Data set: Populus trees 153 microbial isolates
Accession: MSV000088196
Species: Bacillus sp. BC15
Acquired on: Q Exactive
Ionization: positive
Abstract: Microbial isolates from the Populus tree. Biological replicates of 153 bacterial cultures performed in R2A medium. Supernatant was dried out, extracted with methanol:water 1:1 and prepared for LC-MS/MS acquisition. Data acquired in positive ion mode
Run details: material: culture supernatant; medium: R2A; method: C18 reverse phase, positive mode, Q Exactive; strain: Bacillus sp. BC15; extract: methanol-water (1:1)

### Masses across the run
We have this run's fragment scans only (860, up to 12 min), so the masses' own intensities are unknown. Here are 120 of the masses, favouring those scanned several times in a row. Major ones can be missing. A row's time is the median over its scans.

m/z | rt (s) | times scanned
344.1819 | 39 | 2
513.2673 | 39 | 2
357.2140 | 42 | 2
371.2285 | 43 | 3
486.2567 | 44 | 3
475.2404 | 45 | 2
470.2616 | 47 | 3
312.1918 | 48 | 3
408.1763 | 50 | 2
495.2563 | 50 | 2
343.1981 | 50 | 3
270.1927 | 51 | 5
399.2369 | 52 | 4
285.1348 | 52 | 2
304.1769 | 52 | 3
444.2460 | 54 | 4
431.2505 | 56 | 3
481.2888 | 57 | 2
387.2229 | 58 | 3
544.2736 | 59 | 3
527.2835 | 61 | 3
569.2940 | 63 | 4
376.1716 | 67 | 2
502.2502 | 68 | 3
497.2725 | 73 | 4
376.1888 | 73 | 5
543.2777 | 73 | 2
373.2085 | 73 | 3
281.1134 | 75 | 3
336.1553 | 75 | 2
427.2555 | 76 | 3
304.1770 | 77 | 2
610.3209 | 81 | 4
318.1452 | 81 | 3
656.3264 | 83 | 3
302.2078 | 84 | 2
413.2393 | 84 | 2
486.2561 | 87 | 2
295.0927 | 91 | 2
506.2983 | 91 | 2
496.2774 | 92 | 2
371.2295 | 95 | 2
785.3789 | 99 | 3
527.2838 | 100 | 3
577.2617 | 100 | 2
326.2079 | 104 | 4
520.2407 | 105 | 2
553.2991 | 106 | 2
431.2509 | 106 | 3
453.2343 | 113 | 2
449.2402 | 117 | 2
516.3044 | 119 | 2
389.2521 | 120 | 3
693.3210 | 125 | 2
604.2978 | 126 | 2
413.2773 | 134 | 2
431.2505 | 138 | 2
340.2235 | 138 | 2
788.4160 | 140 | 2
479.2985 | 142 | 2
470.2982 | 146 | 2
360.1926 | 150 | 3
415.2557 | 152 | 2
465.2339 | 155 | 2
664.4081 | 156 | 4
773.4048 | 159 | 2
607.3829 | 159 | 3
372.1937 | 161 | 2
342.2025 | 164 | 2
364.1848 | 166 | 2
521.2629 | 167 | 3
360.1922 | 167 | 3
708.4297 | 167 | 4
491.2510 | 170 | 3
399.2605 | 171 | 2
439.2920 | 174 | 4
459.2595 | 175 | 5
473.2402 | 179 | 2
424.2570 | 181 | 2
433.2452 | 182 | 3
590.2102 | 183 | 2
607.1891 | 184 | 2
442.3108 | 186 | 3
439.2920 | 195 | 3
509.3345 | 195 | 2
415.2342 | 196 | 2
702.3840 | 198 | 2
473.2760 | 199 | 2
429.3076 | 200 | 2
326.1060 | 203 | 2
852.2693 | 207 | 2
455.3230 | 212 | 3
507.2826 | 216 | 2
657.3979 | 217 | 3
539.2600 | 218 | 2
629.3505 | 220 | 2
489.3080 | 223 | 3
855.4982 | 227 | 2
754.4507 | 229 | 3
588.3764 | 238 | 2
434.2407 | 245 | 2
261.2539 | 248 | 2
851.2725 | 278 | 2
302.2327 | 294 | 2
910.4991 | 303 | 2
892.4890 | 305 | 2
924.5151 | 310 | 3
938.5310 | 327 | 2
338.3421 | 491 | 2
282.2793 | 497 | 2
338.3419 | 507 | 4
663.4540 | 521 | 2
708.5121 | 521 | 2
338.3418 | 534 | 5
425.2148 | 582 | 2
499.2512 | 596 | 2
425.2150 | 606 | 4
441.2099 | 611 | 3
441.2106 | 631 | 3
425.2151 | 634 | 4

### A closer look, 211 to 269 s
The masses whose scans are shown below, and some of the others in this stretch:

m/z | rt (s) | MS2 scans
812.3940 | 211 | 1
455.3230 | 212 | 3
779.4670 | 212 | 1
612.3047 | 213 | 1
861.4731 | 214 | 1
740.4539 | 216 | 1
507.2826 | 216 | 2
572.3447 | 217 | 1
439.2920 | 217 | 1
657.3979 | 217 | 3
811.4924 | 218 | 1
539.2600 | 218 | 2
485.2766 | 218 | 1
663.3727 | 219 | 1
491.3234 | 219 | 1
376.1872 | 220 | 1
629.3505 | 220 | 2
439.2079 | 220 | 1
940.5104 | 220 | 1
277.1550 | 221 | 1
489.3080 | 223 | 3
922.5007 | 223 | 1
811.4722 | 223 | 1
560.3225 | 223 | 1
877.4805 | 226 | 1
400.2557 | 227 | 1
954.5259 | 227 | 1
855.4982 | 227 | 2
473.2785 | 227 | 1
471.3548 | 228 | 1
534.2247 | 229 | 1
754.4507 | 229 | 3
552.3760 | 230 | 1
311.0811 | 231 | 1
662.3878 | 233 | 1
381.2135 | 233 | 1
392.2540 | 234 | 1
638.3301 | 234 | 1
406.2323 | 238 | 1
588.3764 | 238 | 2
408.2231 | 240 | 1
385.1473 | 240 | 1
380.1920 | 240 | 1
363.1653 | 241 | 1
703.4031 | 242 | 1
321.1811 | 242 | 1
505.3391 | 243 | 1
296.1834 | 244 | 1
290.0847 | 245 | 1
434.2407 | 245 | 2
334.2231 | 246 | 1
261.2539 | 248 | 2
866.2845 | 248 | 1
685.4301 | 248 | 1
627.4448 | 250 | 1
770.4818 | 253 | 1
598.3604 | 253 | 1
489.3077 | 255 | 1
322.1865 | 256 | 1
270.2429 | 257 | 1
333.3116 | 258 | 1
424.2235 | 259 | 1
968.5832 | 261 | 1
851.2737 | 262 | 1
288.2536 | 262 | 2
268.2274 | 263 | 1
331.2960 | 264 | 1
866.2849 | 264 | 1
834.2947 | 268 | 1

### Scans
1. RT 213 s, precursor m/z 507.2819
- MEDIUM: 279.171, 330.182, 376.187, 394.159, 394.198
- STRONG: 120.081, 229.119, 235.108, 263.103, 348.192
Likely formula C25H38N4O7 ([M+H]+, ion C25H39N4O7+). Class: Polypeptides.
Assigned peaks: 394.198 C19H28N3O6+; 376.187 C19H26N3O5+; 348.192 C18H26N3O4+; 330.182 C18H24N3O3+; 279.171 C15H23N2O3+; 263.103 C13H15N2O4+; 235.108 C12H15N2O3+; 229.119 C10H17N2O4+

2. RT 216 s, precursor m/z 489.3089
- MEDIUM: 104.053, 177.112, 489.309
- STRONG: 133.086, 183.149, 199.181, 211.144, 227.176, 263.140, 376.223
Likely formula C26H40N4O5 ([M+H]+, ion C26H41N4O5+). Class: Polypeptides. A better scan would help confirm this.
Assigned peaks: 489.309 precursor; 376.223 C20H30N3O4+; 227.176 C12H23N2O2+; 211.144 C11H19N2O2+; 199.181 C11H23N2O+; 183.149 C10H19N2O+

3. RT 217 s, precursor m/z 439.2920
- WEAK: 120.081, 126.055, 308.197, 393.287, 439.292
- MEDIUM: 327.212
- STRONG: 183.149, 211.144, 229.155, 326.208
Likely formula C22H38N4O5 ([M+H]+, ion C22H39N4O5+). Class: Polypeptides.
Ranked candidates for C22H38N4O5 [M+H]+: CC(C)CC(N)C(=O)N1CCCC1C(=O)N1CCCC1C(=O)NC(CC(C)C)C(=O)O: 0.09; CCC(C)C(N)C(=O)N1CCCC1C(=O)N1CCCC1C(=O)NC(CC(C)C)C(=O)O (in silico): 0.07; CCC(C)C(NC(=O)C1CCCN1C(=O)C1CCCN1C(=O)C(N)CC(C)C)C(=O)O (in silico): 0.04; CCC(C)C(N)C(=O)N1CCCC1C(=O)N1CCCC1C(=O)NC(C(=O)O)C(C)CC (in silico): 0.04; none of these: 0.76
Assigned peaks: 439.292 precursor; 393.287 C21H37N4O3+ (CH2O2 lost); 326.208 C16H28N3O4+; 308.197 C16H26N3O3+; 229.155 C11H21N2O3+; 211.144 C11H19N2O2+; 183.149 C10H19N2O+; 126.055 C6H8NO2+

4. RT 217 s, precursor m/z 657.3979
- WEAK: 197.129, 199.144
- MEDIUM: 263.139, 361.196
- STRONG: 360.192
[M+H]+ of C34H52N6O7; probably CC(C)C(N)C(=O)NC(C(=O)NC(C(=O)N1CCCC1C(=O)N1CCCC1C(=O)NC(Cc1ccccc1)C(=O)O)C(C)C)C(C)C or a near isomer.
Assigned peaks: 360.192 C19H26N3O4+; 263.139 C14H19N2O3+; 199.144 C10H19N2O2+; 197.129 C10H17N2O2+

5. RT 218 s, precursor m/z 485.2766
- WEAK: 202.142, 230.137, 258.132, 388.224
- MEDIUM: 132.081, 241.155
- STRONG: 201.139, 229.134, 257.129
Likely formula C26H36N4O5 ([M+H]+, ion C26H37N4O5+). Class: Carboxylic acids and derivatives.
Assigned peaks: 388.224 C21H30N3O4+ (C5H7NO lost); 257.129 C15H17N2O2+; 241.155 C12H21N2O3+; 229.134 C14H17N2O+; 201.139 C13H17N2+; 132.081 C9H10N+

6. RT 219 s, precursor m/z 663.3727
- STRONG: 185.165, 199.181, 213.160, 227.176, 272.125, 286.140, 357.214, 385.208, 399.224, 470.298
Likely formula C32H50N6O9 ([M+H]+, ion C32H51N6O9+).
Assigned peaks: 470.298 C22H40N5O6+; 399.224 C18H31N4O6+; 385.208 C17H29N4O6+; 286.140 C12H20N3O5+; 272.125 C11H18N3O5+; 227.176 C12H23N2O2+; 213.160 C11H21N2O2+; 199.181 C11H23N2O+; 185.165 C10H21N2O+

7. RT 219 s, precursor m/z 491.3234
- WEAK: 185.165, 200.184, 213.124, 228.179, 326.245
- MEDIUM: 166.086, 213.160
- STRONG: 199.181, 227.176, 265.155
Ranked ion formulas (unconfirmed): C26H43N4O5+, score 0.34. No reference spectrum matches.

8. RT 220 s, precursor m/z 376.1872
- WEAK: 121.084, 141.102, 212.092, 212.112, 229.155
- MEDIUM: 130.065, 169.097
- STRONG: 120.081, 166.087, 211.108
Ion formula C19H26N3O5+; adduct and structure open.
Assigned peaks: 229.155 C11H21N2O3+; 212.092 C10H14NO4+; 211.108 C10H15N2O3+; 169.097 C8H13N2O2+; 166.087 C9H12NO2+; 141.102 C7H13N2O+; 130.065 C9H8N+

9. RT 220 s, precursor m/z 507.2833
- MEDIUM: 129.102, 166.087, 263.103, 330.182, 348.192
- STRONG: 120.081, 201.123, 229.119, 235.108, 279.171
Likely formula C25H38N4O7 ([M+H]+, ion C25H39N4O7+).
Assigned peaks: 348.192 C18H26N3O4+; 330.182 C18H24N3O3+; 279.171 C15H23N2O3+; 263.103 C13H15N2O4+; 235.108 C12H15N2O3+; 229.119 C10H17N2O4+; 201.123 C9H17N2O3+; 166.087 C9H12NO2+

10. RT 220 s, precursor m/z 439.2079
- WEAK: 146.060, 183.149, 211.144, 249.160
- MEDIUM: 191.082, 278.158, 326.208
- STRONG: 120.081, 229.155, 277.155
Losses from the precursor: C6H10O5 to 277.155. Ranked ion formulas (unconfirmed): C21H31N2O8+, score 0.44. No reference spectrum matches.

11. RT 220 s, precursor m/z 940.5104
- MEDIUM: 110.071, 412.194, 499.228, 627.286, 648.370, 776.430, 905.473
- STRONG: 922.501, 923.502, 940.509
Losses from the precursor: H2O to 922.501, H2O + NH3 to 905.473. Small ions: 110.071 C5H8N3+. Formula: undetermined. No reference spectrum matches.

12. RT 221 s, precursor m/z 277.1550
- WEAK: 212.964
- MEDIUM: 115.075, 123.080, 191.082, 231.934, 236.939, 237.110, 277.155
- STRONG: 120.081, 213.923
Small ions: 123.080 C8H11O+, 115.075 C6H11O2+. Formula: undetermined. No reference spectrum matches.

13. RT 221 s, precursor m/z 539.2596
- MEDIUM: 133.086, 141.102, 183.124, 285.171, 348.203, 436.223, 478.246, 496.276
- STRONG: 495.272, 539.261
Likely formula C27H34N6O6 ([M+H]+, ion C27H35N6O6+). Class: Carboxylic acids and derivatives.
Assigned peaks: 539.261 precursor; 495.272 C26H35N6O4+ (CO2 lost); 478.246 C26H32N5O4+ (CH3NO2 lost); 436.223 C25H30N3O4+; 348.203 C17H26N5O3+; 183.124 C8H15N4O+; 141.102 C7H13N2O+

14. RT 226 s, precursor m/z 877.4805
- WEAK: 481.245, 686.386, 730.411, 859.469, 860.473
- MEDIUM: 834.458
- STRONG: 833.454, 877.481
Likely formula C43H66N8O10 ([M+Na]+, ion C43H66N8NaO10+).
Assigned peaks: 877.481 precursor; 859.469 C43H64N8NaO9+ (H2O lost); 730.411 C34H57N7NaO9+

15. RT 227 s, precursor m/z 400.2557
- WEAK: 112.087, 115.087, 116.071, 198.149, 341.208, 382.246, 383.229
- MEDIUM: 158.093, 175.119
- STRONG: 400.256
Likely formula C18H33N5O5 ([M+H]+, ion C18H34N5O5+).
Assigned peaks: 400.256 precursor; 383.229 C18H31N4O5+ (NH3 lost); 382.246 C18H32N5O4+ (H2O lost); 341.208 C17H29N2O5+ (CH5N3 lost); 198.149 C11H20NO2+; 175.119 C6H15N4O2+; 158.093 C6H12N3O2+; 116.071 C5H10NO2+; 115.087 C5H11N2O+; 112.087 C5H10N3+

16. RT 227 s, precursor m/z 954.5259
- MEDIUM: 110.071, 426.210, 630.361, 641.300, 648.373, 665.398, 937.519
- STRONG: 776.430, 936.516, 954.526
Losses from the precursor: H2O to 936.516. Small ions: 110.071 C5H8N3+. Often a marker: 110.071 (histidine immonium); isomers are possible. Formula: undetermined. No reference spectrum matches.

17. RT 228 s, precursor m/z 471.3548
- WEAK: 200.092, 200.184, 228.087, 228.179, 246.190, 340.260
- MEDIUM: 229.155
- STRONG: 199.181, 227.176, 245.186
Likely formula C24H46N4O5 ([M+H]+, ion C24H47N4O5+).
Assigned peaks: 340.260 C18H34N3O3+; 245.186 C12H25N2O3+; 229.155 C11H21N2O3+; 228.087 C10H14NO5+; 227.176 C12H23N2O2+; 200.092 C9H14NO4+; 199.181 C11H23N2O+

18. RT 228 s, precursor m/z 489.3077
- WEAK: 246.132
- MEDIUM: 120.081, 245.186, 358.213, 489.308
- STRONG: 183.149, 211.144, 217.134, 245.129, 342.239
Likely formula C26H40N4O5 ([M+H]+, ion C26H41N4O5+). Class: Polypeptides.
Assigned peaks: 489.308 precursor; 358.213 C20H28N3O3+; 342.239 C17H32N3O4+; 245.186 C12H25N2O3+; 245.129 C14H17N2O2+; 217.134 C13H17N2O+; 211.144 C11H19N2O2+; 183.149 C10H19N2O+

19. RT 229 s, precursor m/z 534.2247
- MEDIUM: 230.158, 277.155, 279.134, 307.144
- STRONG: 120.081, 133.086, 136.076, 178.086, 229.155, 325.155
Likely formula C29H31N3O7 ([M+H]+, ion C29H32N3O7+). Class: Polypeptides.
Assigned peaks: 325.155 C19H21N2O3+; 307.144 C19H19N2O2+; 279.134 C14H19N2O4+; 277.155 C15H21N2O3+; 229.155 C11H21N2O3+; 178.086 C10H12NO2+; 136.076 C8H10NO+

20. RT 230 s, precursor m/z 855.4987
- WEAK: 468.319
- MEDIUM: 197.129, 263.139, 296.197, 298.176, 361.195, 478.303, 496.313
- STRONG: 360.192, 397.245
Comes out with scan 14, and the two masses fit one molecule, C43H66N8O10, as [M+Na]+ there and [M+H]+ here. Tentatively CC(C)C(NC(=O)C(NC(=O)C1CCCN1C(=O)C(N)C(C)O)C(C)C)C(=O)NC(C(=O)N1CCCC1C(=O)N1CCCC1C(=O)NC(Cc1ccccc1)C(=O)O)C(C)C or a related isomer (C43H66N8O10, [M+H]+). Class: Polypeptides.
Assigned peaks: 298.176 C14H24N3O4+; 296.197 C15H26N3O3+; 263.139 C14H19N2O3+; 197.129 C10H17N2O2+

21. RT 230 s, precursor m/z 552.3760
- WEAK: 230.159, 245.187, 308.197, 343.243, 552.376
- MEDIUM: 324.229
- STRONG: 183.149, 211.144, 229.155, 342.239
Likely formula C28H49N5O6 ([M+H]+, ion C28H50N5O6+).
Ranked candidates for C28H49N5O6 [M+H]+: CCC(C)C(N)C(=O)N1CCCC1C(=O)NC(C(=O)N1CCCC1C(=O)NC(C(=O)O)C(C)CC)C(C)CC (in silico): 0.10; CC(C)CC(NC(=O)C(CC(C)C)NC(=O)C1CCCN1C(=O)C(CC(C)C)NC(=O)C1CCCN1)C(=O)O: 0.04; none of these: 0.86
Assigned peaks: 552.376 precursor; 342.239 C17H32N3O4+; 324.229 C17H30N3O3+; 308.197 C16H26N3O3+; 245.187 C12H25N2O3+; 229.155 C11H21N2O3+; 211.144 C11H19N2O2+; 183.149 C10H19N2O+

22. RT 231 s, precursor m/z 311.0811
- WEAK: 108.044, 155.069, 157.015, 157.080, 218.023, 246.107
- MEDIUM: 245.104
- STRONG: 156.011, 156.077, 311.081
Putatively Sulfadimethoxine (C12H14N4O4S, [M+H]+): COc1cc(NS(=O)(=O)c2ccc(N)cc2)nc(OC)n1. Belongs to Benzenoids > Benzene and substituted derivatives.
Assigned peaks: 311.081 precursor; 245.104 C12H13N4O2+ (H2O2S lost); 218.023 C6H8N3O4S+ (C6H7N lost); 156.077 C6H10N3O2+; 156.011 C6H6NO2S+; 108.044 C6H6NO+

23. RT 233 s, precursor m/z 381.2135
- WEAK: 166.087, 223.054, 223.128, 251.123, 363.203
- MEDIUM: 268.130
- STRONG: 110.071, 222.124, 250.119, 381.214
Likely formula C18H28N4O5 ([M+H]+, ion C18H29N4O5+). Class: Carboxylic acids and derivatives.
Assigned peaks: 381.214 precursor; 363.203 C18H27N4O4+ (H2O lost); 268.130 C12H18N3O4+; 250.119 C12H16N3O3+; 222.124 C11H16N3O2+; 166.087 C9H12NO2+; 110.071 C5H8N3+

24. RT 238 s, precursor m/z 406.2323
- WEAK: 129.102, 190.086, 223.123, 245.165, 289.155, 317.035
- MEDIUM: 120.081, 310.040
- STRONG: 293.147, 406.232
Likely formula C19H33N3O5 ([M+Na]+, ion C19H33N3NaO5+).
Assigned peaks: 406.232 precursor; 293.147 C13H22N2NaO4+; 289.155 C16H21N2O3+; 245.165 C15H21N2O+; 223.123 C15H15N2+; 190.086 C11H12NO2+

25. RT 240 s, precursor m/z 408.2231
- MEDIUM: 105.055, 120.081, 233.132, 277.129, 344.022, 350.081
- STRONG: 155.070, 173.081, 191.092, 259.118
Likely formula C18H30O9 ([M+NH4]+, ion C18H34NO9+).
Assigned peaks: 277.129 C12H21O7+; 259.118 C12H19O6+; 191.092 C8H15O5+; 173.081 C8H13O4+; 155.070 C8H11O3+; 105.055 C4H9O3+

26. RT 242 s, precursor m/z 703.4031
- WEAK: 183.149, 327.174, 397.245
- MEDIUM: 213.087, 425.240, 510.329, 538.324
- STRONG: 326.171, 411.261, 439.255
Likely formula C35H54N6O9 ([M+H]+, ion C35H55N6O9+).
Assigned peaks: 538.324 C26H44N5O7+; 510.329 C25H44N5O6+; 439.255 C21H35N4O6+; 425.240 C20H33N4O6+; 326.171 C15H24N3O5+; 213.087 C9H13N2O4+; 183.149 C10H19N2O+

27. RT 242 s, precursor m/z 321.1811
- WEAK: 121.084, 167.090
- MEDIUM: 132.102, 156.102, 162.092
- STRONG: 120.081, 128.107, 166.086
Level 3: related to the [M+H]+ ion of Valylphenylalanine, CC(C)C(N)C(=O)NC(Cc1ccccc1)C(=O)O, with +C3H4O (+56.0262 Da). That gives C17H24N2O4 ([M+H]+). The formula is firmer than the structure.
Assigned peaks: 166.086 C9H12NO2+; 128.107 C7H14NO+

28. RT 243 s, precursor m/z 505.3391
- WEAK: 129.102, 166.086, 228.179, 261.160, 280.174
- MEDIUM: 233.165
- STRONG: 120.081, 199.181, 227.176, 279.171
Likely formula C27H44N4O5 ([M+H]+, ion C27H45N4O5+). Class: Polypeptides.
Assigned peaks: 279.171 C15H23N2O3+; 261.160 C15H21N2O2+; 233.165 C14H21N2O+; 227.176 C12H23N2O2+; 199.181 C11H23N2O+; 166.086 C9H12NO2+

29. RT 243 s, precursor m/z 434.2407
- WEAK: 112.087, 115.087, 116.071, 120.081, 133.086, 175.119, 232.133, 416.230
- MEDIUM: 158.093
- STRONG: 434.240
Likely formula C21H31N5O5 ([M+H]+, ion C21H32N5O5+). Class: Carboxylic acids and derivatives.
Assigned peaks: 434.240 precursor; 416.230 C21H30N5O4+ (H2O lost); 232.133 C14H18NO2+; 175.119 C6H15N4O2+; 158.093 C6H12N3O2+; 116.071 C5H10NO2+; 115.087 C5H11N2O+; 112.087 C5H10N3+

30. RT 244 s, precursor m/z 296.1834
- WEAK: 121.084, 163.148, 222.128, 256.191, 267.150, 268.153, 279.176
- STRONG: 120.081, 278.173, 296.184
Losses from the precursor: H2O to 278.173. Ranked ion formulas (unconfirmed): C14H27NNaO4+, score 0.32. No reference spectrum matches.

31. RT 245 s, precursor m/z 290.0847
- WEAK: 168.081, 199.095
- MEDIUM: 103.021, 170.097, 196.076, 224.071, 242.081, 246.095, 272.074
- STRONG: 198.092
Likely formula C15H15NO3S ([M+H]+, ion C15H16NO3S+).
Assigned peaks: 272.074 C15H14NO2S+ (H2O lost); 246.095 C14H16NOS+ (CO2 lost); 242.081 C14H12NO3+ (CH4S lost); 224.071 C14H10NO2+; 198.092 C13H12NO+ (C2H4O2S lost); 196.076 C13H10NO+ (C2H6O2S lost); 170.097 C12H12N+; 168.081 C12H10N+; 103.021 C4H7OS+

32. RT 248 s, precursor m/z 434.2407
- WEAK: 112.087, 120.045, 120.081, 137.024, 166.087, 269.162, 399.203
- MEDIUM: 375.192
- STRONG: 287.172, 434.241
Likely formula C21H31N5O5 ([M+H]+, ion C21H32N5O5+). Class: Carboxylic acids and derivatives.
Assigned peaks: 434.241 precursor; 399.203 C21H27N4O4+ (H2O + NH3 lost); 375.192 C20H27N2O5+ (CH5N3 lost); 287.172 C12H23N4O4+; 269.162 C12H21N4O3+; 166.087 C9H12NO2+; 137.024 C7H5O3+; 120.045 C7H6NO+; 112.087 C5H10N3+

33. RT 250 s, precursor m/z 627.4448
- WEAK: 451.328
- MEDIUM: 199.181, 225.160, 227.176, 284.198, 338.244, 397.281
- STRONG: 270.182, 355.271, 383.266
Formula: undetermined. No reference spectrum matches.

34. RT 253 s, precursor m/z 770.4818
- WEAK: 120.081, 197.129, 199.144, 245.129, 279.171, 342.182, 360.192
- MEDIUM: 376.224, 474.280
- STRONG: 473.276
Likely formula C40H63N7O8 ([M+H]+, ion C40H64N7O8+).
Ranked candidates for C40H63N7O8 [M+H]+: CC(C)CC(NC(=O)C(Cc1ccccc1)NC(=O)C1CCCN1C(=O)C1CCCN1C(=O)C(NC(=O)C(NC(=O)C(N)C(C)C)C(C)C)C(C)C)C(=O)O (in silico): 0.15; none of these: 0.85
Assigned peaks: 473.276 C25H37N4O5+; 279.171 C15H23N2O3+; 245.129 C14H17N2O2+; 199.144 C10H19N2O2+

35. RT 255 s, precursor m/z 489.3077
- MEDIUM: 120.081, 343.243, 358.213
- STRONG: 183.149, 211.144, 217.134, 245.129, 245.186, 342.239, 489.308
Likely formula C26H40N4O5 ([M+H]+, ion C26H41N4O5+). Class: Polypeptides.
Assigned peaks: 489.308 precursor; 358.213 C20H28N3O3+; 342.239 C17H32N3O4+; 245.186 C12H25N2O3+; 245.129 C14H17N2O2+; 217.134 C13H17N2O+; 211.144 C11H19N2O2+; 183.149 C10H19N2O+

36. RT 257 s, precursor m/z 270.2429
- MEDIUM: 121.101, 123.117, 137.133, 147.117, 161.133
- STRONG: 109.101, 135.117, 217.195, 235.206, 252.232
Ion formula C16H32NO2+; adduct and structure open.
Assigned peaks: 252.232 C16H30NO+ (H2O lost); 235.206 C16H27O+ (H2O + NH3 lost); 217.195 C16H25+ (2 H2O + NH3 lost); 147.117 C11H15+; 137.133 C10H17+; 135.117 C10H15+; 123.117 C9H15+; 121.101 C9H13+; 109.101 C8H13+

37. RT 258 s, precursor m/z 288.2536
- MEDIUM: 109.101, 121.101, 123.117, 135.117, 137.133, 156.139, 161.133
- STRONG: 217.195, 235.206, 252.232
Ion formula C16H34NO3+; adduct and structure open.
Assigned peaks: 252.232 C16H30NO+ (2 H2O lost); 235.206 C16H27O+ (2 H2O + NH3 lost); 217.195 C16H25+; 156.139 C9H18NO+; 137.133 C10H17+; 135.117 C10H15+; 123.117 C9H15+; 121.101 C9H13+; 109.101 C8H13+

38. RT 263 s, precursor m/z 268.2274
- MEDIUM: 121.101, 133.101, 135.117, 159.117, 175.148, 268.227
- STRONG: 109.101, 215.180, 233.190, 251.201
Ion formula C16H30NO2+; adduct and structure open.
Assigned peaks: 268.227 precursor; 251.201 C16H27O2+ (NH3 lost); 233.190 C16H25O+ (H2O + NH3 lost); 215.180 C16H23+ (2 H2O + NH3 lost); 175.148 C13H19+; 135.117 C10H15+; 133.101 C10H13+; 121.101 C9H13+; 109.101 C8H13+

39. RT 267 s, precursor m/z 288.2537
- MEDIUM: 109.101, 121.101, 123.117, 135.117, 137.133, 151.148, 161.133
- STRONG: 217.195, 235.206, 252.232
Ion formula C16H34NO3+; adduct and structure open.
Assigned peaks: 252.232 C16H30NO+ (2 H2O lost); 235.206 C16H27O+ (2 H2O + NH3 lost); 217.195 C16H25+; 151.148 C11H19+; 137.133 C10H17+; 135.117 C10H15+; 123.117 C9H15+; 121.101 C9H13+; 109.101 C8H13+

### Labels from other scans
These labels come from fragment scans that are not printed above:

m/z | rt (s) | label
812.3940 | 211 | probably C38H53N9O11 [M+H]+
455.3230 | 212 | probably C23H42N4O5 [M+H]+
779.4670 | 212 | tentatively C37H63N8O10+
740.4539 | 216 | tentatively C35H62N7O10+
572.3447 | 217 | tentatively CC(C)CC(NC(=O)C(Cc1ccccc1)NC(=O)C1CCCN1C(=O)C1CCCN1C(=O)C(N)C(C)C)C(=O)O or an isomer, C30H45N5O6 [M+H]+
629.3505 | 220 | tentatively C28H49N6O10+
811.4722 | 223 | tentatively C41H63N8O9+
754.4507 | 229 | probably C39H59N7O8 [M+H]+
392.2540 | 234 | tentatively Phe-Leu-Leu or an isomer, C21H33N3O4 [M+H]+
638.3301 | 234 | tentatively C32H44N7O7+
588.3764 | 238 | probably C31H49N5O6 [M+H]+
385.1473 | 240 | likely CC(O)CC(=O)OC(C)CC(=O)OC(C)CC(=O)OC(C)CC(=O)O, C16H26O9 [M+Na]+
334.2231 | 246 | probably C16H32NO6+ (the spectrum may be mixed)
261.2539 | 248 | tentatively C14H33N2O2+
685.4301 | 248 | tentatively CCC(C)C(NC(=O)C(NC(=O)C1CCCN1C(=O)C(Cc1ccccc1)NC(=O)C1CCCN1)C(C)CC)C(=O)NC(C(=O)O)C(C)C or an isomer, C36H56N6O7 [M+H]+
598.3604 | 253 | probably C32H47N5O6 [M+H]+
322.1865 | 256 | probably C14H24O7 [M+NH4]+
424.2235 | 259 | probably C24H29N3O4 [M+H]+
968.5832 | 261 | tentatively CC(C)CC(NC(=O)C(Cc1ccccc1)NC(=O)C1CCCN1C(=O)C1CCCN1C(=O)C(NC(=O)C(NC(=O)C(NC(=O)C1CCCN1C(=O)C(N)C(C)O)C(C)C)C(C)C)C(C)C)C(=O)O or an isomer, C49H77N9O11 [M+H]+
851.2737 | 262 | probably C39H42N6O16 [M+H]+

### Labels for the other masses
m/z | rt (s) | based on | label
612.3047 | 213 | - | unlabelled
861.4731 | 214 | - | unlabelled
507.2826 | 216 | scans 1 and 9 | probably C25H38N4O7 [M+H]+
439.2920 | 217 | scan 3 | probably C22H38N4O5 [M+H]+
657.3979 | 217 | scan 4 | likely CC(C)C(N)C(=O)NC(C(=O)NC(C(=O)N1CCCC1C(=O)N1CCCC1C(=O)NC(Cc1ccccc1)C(=O)O)C(C)C)C(C)C or an isomer, C34H52N6O7 [M+H]+
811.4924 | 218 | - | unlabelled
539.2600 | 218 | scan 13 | probably C27H34N6O6 [M+H]+
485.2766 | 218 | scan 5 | probably C26H36N4O5 [M+H]+
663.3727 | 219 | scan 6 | probably C32H50N6O9 [M+H]+
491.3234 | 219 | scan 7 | unlabelled
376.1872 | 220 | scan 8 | C19H26N3O5+
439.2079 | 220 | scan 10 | unlabelled
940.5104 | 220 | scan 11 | unlabelled
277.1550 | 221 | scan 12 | unlabelled
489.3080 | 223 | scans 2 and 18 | probably C26H40N4O5 [M+H]+
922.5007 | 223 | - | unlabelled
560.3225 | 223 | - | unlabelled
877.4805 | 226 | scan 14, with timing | probably [M+Na]+ of the molecule that gives 855.4982 (C43H66N8O10)
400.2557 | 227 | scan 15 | probably C18H33N5O5 [M+H]+
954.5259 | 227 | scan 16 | unlabelled
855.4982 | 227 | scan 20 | tentatively CC(C)C(NC(=O)C(NC(=O)C1CCCN1C(=O)C(N)C(C)O)C(C)C)C(=O)NC(C(=O)N1CCCC1C(=O)N1CCCC1C(=O)NC(Cc1ccccc1)C(=O)O)C(C)C or an isomer, C43H66N8O10 [M+H]+
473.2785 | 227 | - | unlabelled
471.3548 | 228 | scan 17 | probably C24H46N4O5 [M+H]+
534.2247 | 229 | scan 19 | probably C29H31N3O7 [M+H]+
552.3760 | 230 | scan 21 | probably C28H49N5O6 [M+H]+
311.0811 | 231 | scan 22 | putatively Sulfadimethoxine, C12H14N4O4S [M+H]+, often an added standard
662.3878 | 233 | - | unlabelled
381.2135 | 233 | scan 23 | probably C18H28N4O5 [M+H]+
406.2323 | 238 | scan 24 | probably C19H33N3O5 [M+Na]+
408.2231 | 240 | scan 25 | probably C18H30O9 [M+NH4]+
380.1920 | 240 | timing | probably [M+NH4]+ of the molecule that gives 385.1473 (C16H26O9)
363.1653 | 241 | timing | probably [M+H]+ of the molecule that gives 385.1473 (C16H26O9)
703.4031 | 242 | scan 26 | probably C35H54N6O9 [M+H]+
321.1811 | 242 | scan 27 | probably C17H24N2O4 [M+H]+
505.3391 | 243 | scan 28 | probably C27H44N4O5 [M+H]+
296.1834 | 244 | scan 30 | unlabelled
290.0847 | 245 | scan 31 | probably C15H15NO3S [M+H]+
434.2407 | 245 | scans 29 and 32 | probably C21H31N5O5 [M+H]+
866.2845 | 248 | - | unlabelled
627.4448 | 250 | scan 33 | unlabelled
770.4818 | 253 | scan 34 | probably C40H63N7O8 [M+H]+
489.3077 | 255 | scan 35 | probably C26H40N4O5 [M+H]+
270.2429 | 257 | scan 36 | C16H32NO2+
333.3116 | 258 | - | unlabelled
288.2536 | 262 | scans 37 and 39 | C16H34NO3+
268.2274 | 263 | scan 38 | C16H30NO2+
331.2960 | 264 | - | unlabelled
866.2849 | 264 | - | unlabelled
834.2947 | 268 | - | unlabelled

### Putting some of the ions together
- At 227 s, 2 masses probably come from one molecule, tentatively CC(C)C(NC(=O)C(NC(=O)C1CCCN1C(=O)C(N)C(C)O)C(C)C)C(=O)NC(C(=O)N1CCCC1C(=O)N1CCCC1C(=O)NC(Cc1ccccc1)C(=O)O)C(C)C or an isomer (C43H66N8O10): 855.4982 [M+H]+ and 877.4805 [M+Na]+.
- At 240 s, 3 masses probably come from one molecule, likely CC(O)CC(=O)OC(C)CC(=O)OC(C)CC(=O)OC(C)CC(=O)O (C16H26O9): 385.1473 [M+Na]+, 363.1653 [M+H]+ and 380.1920 [M+NH4]+.